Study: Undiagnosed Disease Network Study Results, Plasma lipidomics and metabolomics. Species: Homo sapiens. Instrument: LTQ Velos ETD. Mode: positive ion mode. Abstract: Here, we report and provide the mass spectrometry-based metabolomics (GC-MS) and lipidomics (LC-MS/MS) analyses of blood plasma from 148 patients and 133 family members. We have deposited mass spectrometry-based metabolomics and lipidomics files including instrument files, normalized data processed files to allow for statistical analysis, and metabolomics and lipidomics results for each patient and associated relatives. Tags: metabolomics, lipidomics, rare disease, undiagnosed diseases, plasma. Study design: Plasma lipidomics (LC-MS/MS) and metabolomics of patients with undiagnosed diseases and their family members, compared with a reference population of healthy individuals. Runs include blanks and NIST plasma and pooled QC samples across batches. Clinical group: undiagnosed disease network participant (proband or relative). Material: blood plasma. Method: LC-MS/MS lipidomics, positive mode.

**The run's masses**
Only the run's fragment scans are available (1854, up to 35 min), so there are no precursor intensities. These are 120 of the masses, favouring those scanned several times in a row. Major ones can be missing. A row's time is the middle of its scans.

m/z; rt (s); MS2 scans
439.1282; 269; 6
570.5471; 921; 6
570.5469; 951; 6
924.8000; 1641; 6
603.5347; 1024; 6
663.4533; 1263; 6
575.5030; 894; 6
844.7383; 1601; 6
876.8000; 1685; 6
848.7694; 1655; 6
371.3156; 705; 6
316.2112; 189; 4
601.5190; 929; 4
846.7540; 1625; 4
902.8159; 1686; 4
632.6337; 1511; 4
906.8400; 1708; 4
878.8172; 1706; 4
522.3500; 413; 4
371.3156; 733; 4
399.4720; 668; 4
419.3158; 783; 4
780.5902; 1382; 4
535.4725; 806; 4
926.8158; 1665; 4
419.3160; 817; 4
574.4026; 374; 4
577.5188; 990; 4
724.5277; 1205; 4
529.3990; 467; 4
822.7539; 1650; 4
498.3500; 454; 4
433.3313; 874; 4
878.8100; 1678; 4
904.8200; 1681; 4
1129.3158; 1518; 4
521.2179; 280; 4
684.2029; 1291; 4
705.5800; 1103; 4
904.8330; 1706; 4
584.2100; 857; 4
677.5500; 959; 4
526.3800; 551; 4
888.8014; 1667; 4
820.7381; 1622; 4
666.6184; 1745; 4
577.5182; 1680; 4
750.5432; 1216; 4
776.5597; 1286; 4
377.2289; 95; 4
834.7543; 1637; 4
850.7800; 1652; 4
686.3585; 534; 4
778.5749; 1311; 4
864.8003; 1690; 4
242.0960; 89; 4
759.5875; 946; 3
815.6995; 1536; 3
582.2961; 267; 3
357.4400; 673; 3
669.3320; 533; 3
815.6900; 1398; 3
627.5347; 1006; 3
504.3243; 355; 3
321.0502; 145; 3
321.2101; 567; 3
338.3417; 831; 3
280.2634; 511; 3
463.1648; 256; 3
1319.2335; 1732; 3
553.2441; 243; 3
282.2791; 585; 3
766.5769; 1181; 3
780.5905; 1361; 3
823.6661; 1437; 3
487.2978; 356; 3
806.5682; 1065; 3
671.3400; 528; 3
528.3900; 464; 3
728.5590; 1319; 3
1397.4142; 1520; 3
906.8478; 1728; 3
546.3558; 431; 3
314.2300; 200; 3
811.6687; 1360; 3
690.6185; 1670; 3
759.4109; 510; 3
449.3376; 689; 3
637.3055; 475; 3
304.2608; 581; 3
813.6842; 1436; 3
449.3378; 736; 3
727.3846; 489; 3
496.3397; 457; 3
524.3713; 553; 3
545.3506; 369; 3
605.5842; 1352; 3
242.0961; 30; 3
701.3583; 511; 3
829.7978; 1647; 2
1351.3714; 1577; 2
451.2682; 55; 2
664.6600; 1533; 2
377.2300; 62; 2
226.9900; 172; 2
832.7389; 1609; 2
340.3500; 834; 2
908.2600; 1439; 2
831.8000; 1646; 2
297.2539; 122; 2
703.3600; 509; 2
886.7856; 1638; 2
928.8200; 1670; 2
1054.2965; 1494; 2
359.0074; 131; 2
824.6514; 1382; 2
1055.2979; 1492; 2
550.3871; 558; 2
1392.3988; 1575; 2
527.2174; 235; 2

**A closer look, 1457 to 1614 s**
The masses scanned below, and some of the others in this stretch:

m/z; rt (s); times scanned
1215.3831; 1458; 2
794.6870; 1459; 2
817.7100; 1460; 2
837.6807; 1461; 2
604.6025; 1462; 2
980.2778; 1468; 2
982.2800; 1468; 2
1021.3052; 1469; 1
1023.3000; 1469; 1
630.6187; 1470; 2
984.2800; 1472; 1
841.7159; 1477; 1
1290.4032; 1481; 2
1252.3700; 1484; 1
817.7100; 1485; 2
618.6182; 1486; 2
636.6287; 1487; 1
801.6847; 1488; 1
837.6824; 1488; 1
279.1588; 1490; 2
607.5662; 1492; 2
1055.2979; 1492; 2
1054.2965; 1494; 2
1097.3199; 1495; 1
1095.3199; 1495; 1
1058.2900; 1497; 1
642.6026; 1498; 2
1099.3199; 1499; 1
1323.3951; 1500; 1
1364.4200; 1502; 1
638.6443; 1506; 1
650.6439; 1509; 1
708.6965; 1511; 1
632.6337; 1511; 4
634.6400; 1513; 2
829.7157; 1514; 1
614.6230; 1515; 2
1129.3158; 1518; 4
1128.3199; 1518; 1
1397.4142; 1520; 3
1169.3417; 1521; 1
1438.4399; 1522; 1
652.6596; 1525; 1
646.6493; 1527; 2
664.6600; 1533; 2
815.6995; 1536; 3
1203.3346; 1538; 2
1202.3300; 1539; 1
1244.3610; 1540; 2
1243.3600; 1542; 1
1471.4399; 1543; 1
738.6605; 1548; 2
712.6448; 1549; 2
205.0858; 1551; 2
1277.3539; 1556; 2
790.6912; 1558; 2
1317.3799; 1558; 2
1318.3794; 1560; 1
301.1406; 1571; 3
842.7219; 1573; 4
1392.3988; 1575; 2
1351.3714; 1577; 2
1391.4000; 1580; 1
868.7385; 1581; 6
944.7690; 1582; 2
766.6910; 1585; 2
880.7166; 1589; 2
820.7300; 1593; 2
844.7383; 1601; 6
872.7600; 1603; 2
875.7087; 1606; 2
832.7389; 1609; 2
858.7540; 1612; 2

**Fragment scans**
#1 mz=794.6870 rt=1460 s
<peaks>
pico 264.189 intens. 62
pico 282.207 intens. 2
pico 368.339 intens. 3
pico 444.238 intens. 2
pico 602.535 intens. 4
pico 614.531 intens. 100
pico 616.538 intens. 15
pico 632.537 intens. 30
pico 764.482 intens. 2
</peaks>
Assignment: Ion formula C48H92NO7+; adduct and structure open. This scan alone may not settle the call.

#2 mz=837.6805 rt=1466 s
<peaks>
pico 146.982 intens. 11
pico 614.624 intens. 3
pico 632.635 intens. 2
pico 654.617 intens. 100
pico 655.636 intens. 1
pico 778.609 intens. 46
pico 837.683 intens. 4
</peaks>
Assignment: Likely the lipid SM 42:1;O2 (C47H95N2O6P, [M+Na]+).
Peak formulas, by exact mass: m/z 146.982 C2H5NaO4P+; m/z 778.609 C44H86NNaO6P+ (C3H9N lost); m/z 837.683 precursor

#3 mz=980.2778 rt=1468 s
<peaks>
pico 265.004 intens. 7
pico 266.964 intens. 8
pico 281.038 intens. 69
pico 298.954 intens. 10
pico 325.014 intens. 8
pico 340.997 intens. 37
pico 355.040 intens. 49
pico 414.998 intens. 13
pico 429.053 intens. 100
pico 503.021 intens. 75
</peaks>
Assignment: Likely siloxane background ion. This scan alone may not settle the call.

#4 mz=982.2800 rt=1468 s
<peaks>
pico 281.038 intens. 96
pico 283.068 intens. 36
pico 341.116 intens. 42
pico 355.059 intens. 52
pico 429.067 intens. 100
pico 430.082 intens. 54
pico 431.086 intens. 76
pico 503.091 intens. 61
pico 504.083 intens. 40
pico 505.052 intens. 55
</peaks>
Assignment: Ion formula probably C43H52NO25+. This scan alone may not settle the call.
Peak formulas, by exact mass: m/z 283.068 C12H13NO7+•; m/z 341.116 C23H17O3+; m/z 429.067 C17H17O13+; m/z 430.082 C13H20NO15+

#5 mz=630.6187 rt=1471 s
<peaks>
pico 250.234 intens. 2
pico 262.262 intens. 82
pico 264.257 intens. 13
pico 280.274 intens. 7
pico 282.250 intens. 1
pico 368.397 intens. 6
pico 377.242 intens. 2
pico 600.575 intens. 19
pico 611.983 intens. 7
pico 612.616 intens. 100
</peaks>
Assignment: Ion formula probably C42H80NO2+. This scan alone may not settle the call.

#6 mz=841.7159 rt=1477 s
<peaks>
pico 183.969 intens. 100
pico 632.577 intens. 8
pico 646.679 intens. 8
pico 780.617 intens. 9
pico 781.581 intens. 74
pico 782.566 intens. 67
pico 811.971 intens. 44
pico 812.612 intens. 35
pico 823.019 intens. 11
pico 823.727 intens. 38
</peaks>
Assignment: Ion formula probably C49H98N2O6P+. This scan alone may not settle the call. Much of the strong signal is not assigned to this ion.

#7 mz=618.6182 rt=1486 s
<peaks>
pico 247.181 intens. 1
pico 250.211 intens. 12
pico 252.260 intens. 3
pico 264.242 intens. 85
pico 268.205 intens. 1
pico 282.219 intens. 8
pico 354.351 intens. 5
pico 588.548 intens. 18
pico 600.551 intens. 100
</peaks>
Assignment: Ion formula C41H80NO2+; adduct and structure open. This scan alone may not settle the call. Much of the strong signal is not assigned to this ion.

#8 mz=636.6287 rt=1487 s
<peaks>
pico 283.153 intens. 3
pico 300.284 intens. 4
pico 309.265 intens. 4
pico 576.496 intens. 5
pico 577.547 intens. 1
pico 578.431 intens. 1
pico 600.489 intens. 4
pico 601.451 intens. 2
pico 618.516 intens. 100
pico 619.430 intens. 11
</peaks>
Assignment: Ion formula probably C41H82NO3+. Much of the strong signal is not assigned to this ion.

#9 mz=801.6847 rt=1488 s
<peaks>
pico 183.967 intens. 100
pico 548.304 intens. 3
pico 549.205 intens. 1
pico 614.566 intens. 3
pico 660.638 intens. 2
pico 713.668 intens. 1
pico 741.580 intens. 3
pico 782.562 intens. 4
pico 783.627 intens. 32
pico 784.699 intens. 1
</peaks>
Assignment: Ion formula probably C46H94N2O6P+. This scan alone may not settle the call.

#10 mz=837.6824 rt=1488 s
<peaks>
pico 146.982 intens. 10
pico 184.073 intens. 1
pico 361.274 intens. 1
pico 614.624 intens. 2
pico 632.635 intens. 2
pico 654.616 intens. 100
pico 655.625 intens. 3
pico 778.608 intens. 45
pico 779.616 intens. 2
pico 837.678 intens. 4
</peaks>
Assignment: Likely the lipid SM 42:1;O2 (C47H95N2O6P, [M+Na]+).
Peak formulas, by exact mass: m/z 146.982 C2H5NaO4P+; m/z 778.608 C44H86NNaO6P+ (C3H9N lost); m/z 837.678 precursor

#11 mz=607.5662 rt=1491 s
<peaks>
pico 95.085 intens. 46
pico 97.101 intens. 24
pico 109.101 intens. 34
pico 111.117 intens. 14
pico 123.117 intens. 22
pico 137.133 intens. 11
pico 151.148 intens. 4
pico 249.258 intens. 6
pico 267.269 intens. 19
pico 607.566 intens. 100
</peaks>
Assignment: Ion formula C39H75O4+; adduct and structure open. Likely class: Glycerolipids.
Peak formulas, by exact mass: m/z 95.085 C7H11+; m/z 97.101 C7H13+; m/z 109.101 C8H13+; m/z 111.117 C8H15+; m/z 123.117 C9H15+; m/z 137.133 C10H17+; m/z 151.148 C11H19+; m/z 249.258 C18H33+; m/z 267.269 C18H35O+; m/z 607.566 precursor

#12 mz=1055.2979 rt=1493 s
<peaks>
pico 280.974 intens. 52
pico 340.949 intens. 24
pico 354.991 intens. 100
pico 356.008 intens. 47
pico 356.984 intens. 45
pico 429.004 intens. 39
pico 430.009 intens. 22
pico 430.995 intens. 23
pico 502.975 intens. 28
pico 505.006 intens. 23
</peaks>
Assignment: Likely siloxane background ion. This scan alone may not settle the call.

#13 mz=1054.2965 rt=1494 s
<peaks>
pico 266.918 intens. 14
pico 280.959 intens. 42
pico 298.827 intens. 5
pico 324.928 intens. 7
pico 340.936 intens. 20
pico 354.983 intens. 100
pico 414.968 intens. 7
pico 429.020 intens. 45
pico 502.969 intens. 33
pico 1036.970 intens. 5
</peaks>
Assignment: Likely siloxane background ion. This scan alone may not settle the call.

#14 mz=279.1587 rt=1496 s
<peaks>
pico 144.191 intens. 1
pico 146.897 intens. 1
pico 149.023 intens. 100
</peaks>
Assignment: C16H23O4+; most likely C16H22O4 as [M+H]+. No structure assigned. Likely class: Benzene and substituted derivatives.
Ranked candidates for C16H22O4 [M+H]+: 27% Dibutyl phthalate, CCCCOC(=O)c1ccccc1C(=O)OCCCC; 6% Diisobutyl phthalate, CC(C)COC(=O)c1ccccc1C(=O)OCC(C)C; 6% Octyl hydrogen phthalate, CCCCCCCCOC(=O)c1ccccc1C(=O)O; 61% other
Peak formulas, by exact mass: m/z 149.023 C8H5O3+

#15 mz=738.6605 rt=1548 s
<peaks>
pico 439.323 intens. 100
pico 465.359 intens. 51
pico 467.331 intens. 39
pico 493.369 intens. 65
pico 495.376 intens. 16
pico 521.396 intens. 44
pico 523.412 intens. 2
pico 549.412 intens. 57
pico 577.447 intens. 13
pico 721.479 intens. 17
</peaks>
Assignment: Ion formula C45H88NO6+; adduct and structure open. This scan alone may not settle the call. Much of the strong signal is not assigned to this ion.

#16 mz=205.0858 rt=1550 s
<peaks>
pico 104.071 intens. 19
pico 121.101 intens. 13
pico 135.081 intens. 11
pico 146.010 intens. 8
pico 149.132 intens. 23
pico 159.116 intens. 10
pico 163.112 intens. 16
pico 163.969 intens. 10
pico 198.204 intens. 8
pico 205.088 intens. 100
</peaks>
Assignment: Ion formula C12H13O3+; adduct and structure open. This scan alone may not settle the call.

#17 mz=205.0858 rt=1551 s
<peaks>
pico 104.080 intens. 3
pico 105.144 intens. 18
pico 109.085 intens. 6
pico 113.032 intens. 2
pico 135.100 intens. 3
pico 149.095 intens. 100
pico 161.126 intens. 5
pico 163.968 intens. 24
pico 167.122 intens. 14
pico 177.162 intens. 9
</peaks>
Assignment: Ion formula C12H13O3+; adduct and structure open. This scan alone may not settle the call.

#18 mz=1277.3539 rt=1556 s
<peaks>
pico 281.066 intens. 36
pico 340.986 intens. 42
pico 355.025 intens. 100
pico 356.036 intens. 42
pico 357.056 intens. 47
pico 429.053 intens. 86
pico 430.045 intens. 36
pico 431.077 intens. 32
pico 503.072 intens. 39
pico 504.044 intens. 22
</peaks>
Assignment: Likely siloxane background ion. This scan alone may not settle the call.

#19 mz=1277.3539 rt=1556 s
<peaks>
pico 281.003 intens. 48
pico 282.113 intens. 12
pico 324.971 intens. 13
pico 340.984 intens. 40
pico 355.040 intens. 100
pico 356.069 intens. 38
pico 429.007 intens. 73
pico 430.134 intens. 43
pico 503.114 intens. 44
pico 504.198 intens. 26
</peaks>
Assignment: Likely siloxane background ion. This scan alone may not settle the call.

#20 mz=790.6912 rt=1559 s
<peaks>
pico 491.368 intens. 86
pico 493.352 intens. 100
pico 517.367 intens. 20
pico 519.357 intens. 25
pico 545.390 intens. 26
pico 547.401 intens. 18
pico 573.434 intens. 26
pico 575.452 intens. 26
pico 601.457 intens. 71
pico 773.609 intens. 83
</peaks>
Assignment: Ion formula probably C49H92NO6+. Much of the strong signal is not assigned to this ion.

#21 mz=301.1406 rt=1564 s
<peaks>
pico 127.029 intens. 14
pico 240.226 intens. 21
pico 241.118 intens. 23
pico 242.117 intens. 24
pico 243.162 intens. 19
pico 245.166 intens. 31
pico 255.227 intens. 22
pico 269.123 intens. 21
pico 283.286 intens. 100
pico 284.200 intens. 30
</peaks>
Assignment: Ion formula probably C16H22NaO4+. This scan alone may not settle the call. Much of the strong signal is not assigned to this ion.

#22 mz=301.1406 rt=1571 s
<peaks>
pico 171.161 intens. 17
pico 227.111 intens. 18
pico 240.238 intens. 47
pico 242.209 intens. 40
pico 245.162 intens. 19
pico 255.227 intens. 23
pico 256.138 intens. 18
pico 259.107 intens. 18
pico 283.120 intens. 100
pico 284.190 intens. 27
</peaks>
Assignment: Ion formula probably C16H22NaO4+. This scan alone may not settle the call. Much of the strong signal is not assigned to this ion.

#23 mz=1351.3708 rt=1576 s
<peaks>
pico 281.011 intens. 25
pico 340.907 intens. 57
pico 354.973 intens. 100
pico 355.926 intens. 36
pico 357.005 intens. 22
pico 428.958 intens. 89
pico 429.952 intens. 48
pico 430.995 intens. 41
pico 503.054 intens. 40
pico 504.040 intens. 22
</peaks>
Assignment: Likely siloxane background ion. This scan alone may not settle the call.

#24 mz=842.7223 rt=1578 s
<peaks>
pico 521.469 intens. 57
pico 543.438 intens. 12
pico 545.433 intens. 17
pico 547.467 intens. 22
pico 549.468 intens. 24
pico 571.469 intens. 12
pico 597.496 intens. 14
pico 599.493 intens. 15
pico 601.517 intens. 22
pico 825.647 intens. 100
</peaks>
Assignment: Ion formula probably C53H96NO6+. Much of the strong signal is not assigned to this ion.

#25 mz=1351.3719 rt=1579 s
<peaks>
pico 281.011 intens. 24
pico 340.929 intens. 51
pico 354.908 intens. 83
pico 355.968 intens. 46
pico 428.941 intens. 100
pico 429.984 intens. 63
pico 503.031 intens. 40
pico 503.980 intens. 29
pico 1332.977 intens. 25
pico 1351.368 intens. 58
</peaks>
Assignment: Likely siloxane background ion. This scan alone may not settle the call.

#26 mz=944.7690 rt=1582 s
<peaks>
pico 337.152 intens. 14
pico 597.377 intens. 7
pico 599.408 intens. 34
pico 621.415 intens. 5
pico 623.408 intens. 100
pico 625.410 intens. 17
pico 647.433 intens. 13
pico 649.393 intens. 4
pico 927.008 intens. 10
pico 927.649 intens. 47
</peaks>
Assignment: Ion formula probably C61H102NO6+. Much of the strong signal is not assigned to this ion.

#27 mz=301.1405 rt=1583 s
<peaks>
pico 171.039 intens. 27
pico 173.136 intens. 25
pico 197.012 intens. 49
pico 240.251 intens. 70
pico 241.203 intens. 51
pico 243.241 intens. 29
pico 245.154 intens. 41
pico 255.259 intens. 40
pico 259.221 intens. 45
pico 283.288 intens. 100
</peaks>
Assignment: Ion formula probably C16H22NaO4+. This scan alone may not settle the call. Much of the strong signal is not assigned to this ion.

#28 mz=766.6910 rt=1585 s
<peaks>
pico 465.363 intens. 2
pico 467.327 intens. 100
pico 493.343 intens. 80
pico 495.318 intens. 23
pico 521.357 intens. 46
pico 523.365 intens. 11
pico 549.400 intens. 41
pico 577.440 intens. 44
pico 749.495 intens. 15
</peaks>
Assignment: Ion formula C47H92NO6+; adduct and structure open. This scan alone may not settle the call. Much of the strong signal is not assigned to this ion.

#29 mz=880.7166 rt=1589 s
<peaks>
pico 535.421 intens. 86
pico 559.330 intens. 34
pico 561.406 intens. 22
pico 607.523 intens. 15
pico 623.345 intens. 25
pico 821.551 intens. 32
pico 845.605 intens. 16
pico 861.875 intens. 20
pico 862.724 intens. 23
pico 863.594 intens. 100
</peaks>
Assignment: Ion formula probably C52H99NO7P+. This scan alone may not settle the call.

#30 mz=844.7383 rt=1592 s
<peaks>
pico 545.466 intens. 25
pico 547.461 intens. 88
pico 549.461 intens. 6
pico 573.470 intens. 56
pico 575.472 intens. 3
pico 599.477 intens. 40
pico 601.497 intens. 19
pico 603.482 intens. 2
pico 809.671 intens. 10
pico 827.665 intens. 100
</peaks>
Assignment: Ion formula C53H98NO6+; adduct and structure open.

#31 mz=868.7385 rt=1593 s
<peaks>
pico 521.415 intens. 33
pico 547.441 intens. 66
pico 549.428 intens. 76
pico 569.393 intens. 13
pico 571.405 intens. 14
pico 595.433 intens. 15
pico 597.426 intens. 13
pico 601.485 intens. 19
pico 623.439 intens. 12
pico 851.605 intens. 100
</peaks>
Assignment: Ion formula probably C55H98NO6+. This scan alone may not settle the call. Much of the strong signal is not assigned to this ion.

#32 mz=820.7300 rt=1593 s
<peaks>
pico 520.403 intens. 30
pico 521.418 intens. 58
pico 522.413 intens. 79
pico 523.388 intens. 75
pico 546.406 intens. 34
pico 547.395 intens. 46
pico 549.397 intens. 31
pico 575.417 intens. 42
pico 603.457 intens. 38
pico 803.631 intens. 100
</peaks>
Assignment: Ion formula probably C51H96NO6+. What was isolated is the M+2 isotope of that ion.

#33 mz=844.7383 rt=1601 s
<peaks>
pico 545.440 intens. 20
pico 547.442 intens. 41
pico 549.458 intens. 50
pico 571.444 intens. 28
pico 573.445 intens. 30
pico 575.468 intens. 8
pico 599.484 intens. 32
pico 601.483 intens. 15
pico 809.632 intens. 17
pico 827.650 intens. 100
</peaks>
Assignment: Ion formula C53H98NO6+; adduct and structure open. This scan alone may not settle the call. Much of the strong signal is not assigned to this ion.

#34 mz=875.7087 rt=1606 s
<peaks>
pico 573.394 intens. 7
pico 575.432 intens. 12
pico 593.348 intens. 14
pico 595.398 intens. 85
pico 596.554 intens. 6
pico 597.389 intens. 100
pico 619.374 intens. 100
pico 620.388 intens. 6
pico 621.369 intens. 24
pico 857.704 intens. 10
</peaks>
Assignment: Ion formula C55H96NaO6+; adduct and structure open. This scan alone may not settle the call.

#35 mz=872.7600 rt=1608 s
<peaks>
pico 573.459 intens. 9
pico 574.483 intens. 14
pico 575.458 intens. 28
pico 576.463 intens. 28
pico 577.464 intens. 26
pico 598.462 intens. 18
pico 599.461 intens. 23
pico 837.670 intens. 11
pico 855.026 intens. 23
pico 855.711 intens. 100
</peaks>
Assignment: Ion formula probably C55H100NO6+. What was isolated is the M+2 isotope of that ion.

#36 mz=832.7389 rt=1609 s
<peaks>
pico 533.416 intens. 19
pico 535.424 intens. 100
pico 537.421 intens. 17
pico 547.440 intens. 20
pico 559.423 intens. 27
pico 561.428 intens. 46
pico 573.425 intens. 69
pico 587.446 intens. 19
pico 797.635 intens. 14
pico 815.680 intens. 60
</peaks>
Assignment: Ion formula probably C52H98NO6+. Much of the strong signal is not assigned to this ion.

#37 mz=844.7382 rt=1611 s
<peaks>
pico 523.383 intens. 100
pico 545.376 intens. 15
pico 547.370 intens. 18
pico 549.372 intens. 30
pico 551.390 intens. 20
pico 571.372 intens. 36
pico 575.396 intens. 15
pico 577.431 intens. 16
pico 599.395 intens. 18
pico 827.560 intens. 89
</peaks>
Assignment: Ion formula probably C53H98NO6+. Much of the strong signal is not assigned to this ion.

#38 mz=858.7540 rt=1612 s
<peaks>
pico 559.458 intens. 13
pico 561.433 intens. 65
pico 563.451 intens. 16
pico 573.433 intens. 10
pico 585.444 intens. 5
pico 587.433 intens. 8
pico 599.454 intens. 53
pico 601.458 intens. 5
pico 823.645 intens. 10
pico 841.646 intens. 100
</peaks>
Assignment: Ion formula C54H100NO6+; adduct and structure open. This scan alone may not settle the call. Much of the strong signal is not assigned to this ion.

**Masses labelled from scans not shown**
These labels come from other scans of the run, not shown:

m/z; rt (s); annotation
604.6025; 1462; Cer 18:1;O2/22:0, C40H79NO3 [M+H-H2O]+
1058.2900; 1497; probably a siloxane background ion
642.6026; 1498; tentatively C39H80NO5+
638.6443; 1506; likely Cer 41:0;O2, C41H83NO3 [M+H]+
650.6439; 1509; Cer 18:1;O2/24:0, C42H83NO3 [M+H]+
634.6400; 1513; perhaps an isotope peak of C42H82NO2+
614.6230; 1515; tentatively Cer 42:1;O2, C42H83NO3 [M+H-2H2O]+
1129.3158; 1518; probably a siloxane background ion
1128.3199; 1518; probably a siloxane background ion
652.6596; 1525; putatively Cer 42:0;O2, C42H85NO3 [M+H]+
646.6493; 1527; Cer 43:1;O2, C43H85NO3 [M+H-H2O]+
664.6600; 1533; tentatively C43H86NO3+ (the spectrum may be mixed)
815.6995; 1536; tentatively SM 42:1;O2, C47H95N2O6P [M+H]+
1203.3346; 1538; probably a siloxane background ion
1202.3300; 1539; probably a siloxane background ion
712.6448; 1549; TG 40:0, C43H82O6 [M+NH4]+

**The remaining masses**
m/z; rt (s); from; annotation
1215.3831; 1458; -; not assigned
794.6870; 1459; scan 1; probably C48H92NO7+
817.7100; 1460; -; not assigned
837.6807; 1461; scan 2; likely SM 42:1;O2, C47H95N2O6P [M+Na]+
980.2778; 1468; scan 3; probably a siloxane background ion
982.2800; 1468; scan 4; tentatively C43H52NO25+
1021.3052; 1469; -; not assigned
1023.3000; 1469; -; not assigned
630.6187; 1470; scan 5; tentatively C42H80NO2+
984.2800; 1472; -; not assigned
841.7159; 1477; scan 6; tentatively C49H98N2O6P+ (the spectrum may be mixed)
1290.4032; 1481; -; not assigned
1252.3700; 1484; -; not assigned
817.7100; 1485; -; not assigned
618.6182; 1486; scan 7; probably C41H80NO2+ (the spectrum may be mixed)
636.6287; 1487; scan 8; tentatively C41H82NO3+ (the spectrum may be mixed)
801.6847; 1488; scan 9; tentatively C46H94N2O6P+
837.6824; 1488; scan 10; likely SM 42:1;O2, C47H95N2O6P [M+Na]+
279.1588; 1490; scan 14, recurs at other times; probably C16H22O4 [M+H]+ (perhaps background, or a peak's tail)
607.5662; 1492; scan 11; C39H75O4+
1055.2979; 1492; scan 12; probably a siloxane background ion
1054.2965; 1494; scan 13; probably a siloxane background ion
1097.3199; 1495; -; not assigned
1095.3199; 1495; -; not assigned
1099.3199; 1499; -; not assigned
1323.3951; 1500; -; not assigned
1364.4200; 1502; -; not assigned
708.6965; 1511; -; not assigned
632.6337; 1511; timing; probably [M+H-H2O]+ of the molecule that gives 650.6439 (Cer 18:1;O2/24:0)
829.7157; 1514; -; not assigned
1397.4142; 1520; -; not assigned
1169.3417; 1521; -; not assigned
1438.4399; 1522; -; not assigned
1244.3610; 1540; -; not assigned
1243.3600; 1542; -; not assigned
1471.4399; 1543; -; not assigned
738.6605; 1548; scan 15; probably C45H88NO6+ (the spectrum may be mixed)
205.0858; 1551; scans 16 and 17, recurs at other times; probably C12H13O3+ (perhaps background, or a peak's tail)
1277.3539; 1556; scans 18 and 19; probably a siloxane background ion
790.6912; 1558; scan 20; tentatively C49H92NO6+ (the spectrum may be mixed)
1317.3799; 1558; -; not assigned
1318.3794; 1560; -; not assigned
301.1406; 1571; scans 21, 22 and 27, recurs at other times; tentatively C16H22NaO4+ (the spectrum may be mixed) (perhaps background, or a peak's tail)
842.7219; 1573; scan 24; tentatively C53H96NO6+ (the spectrum may be mixed)
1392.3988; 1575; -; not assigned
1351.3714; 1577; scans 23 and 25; probably a siloxane background ion
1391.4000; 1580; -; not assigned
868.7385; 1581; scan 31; tentatively C55H98NO6+ (the spectrum may be mixed)
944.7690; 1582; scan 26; tentatively C61H102NO6+ (the spectrum may be mixed)
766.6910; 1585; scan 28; probably C47H92NO6+ (the spectrum may be mixed)
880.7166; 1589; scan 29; tentatively C52H99NO7P+
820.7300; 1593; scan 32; perhaps an isotope peak of C51H96NO6+
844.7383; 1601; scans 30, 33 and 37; probably C53H98NO6+
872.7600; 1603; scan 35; perhaps an isotope peak of C55H100NO6+
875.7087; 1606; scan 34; probably C55H96NaO6+
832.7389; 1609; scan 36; tentatively C52H98NO6+ (the spectrum may be mixed)
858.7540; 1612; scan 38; probably C54H100NO6+ (the spectrum may be mixed)

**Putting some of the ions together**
- At 1509 s, 2 masses probably come from one molecule, Cer 18:1;O2/24:0 (C42H83NO3): 650.6439 [M+H]+ and 632.6337 [M+H-H2O]+.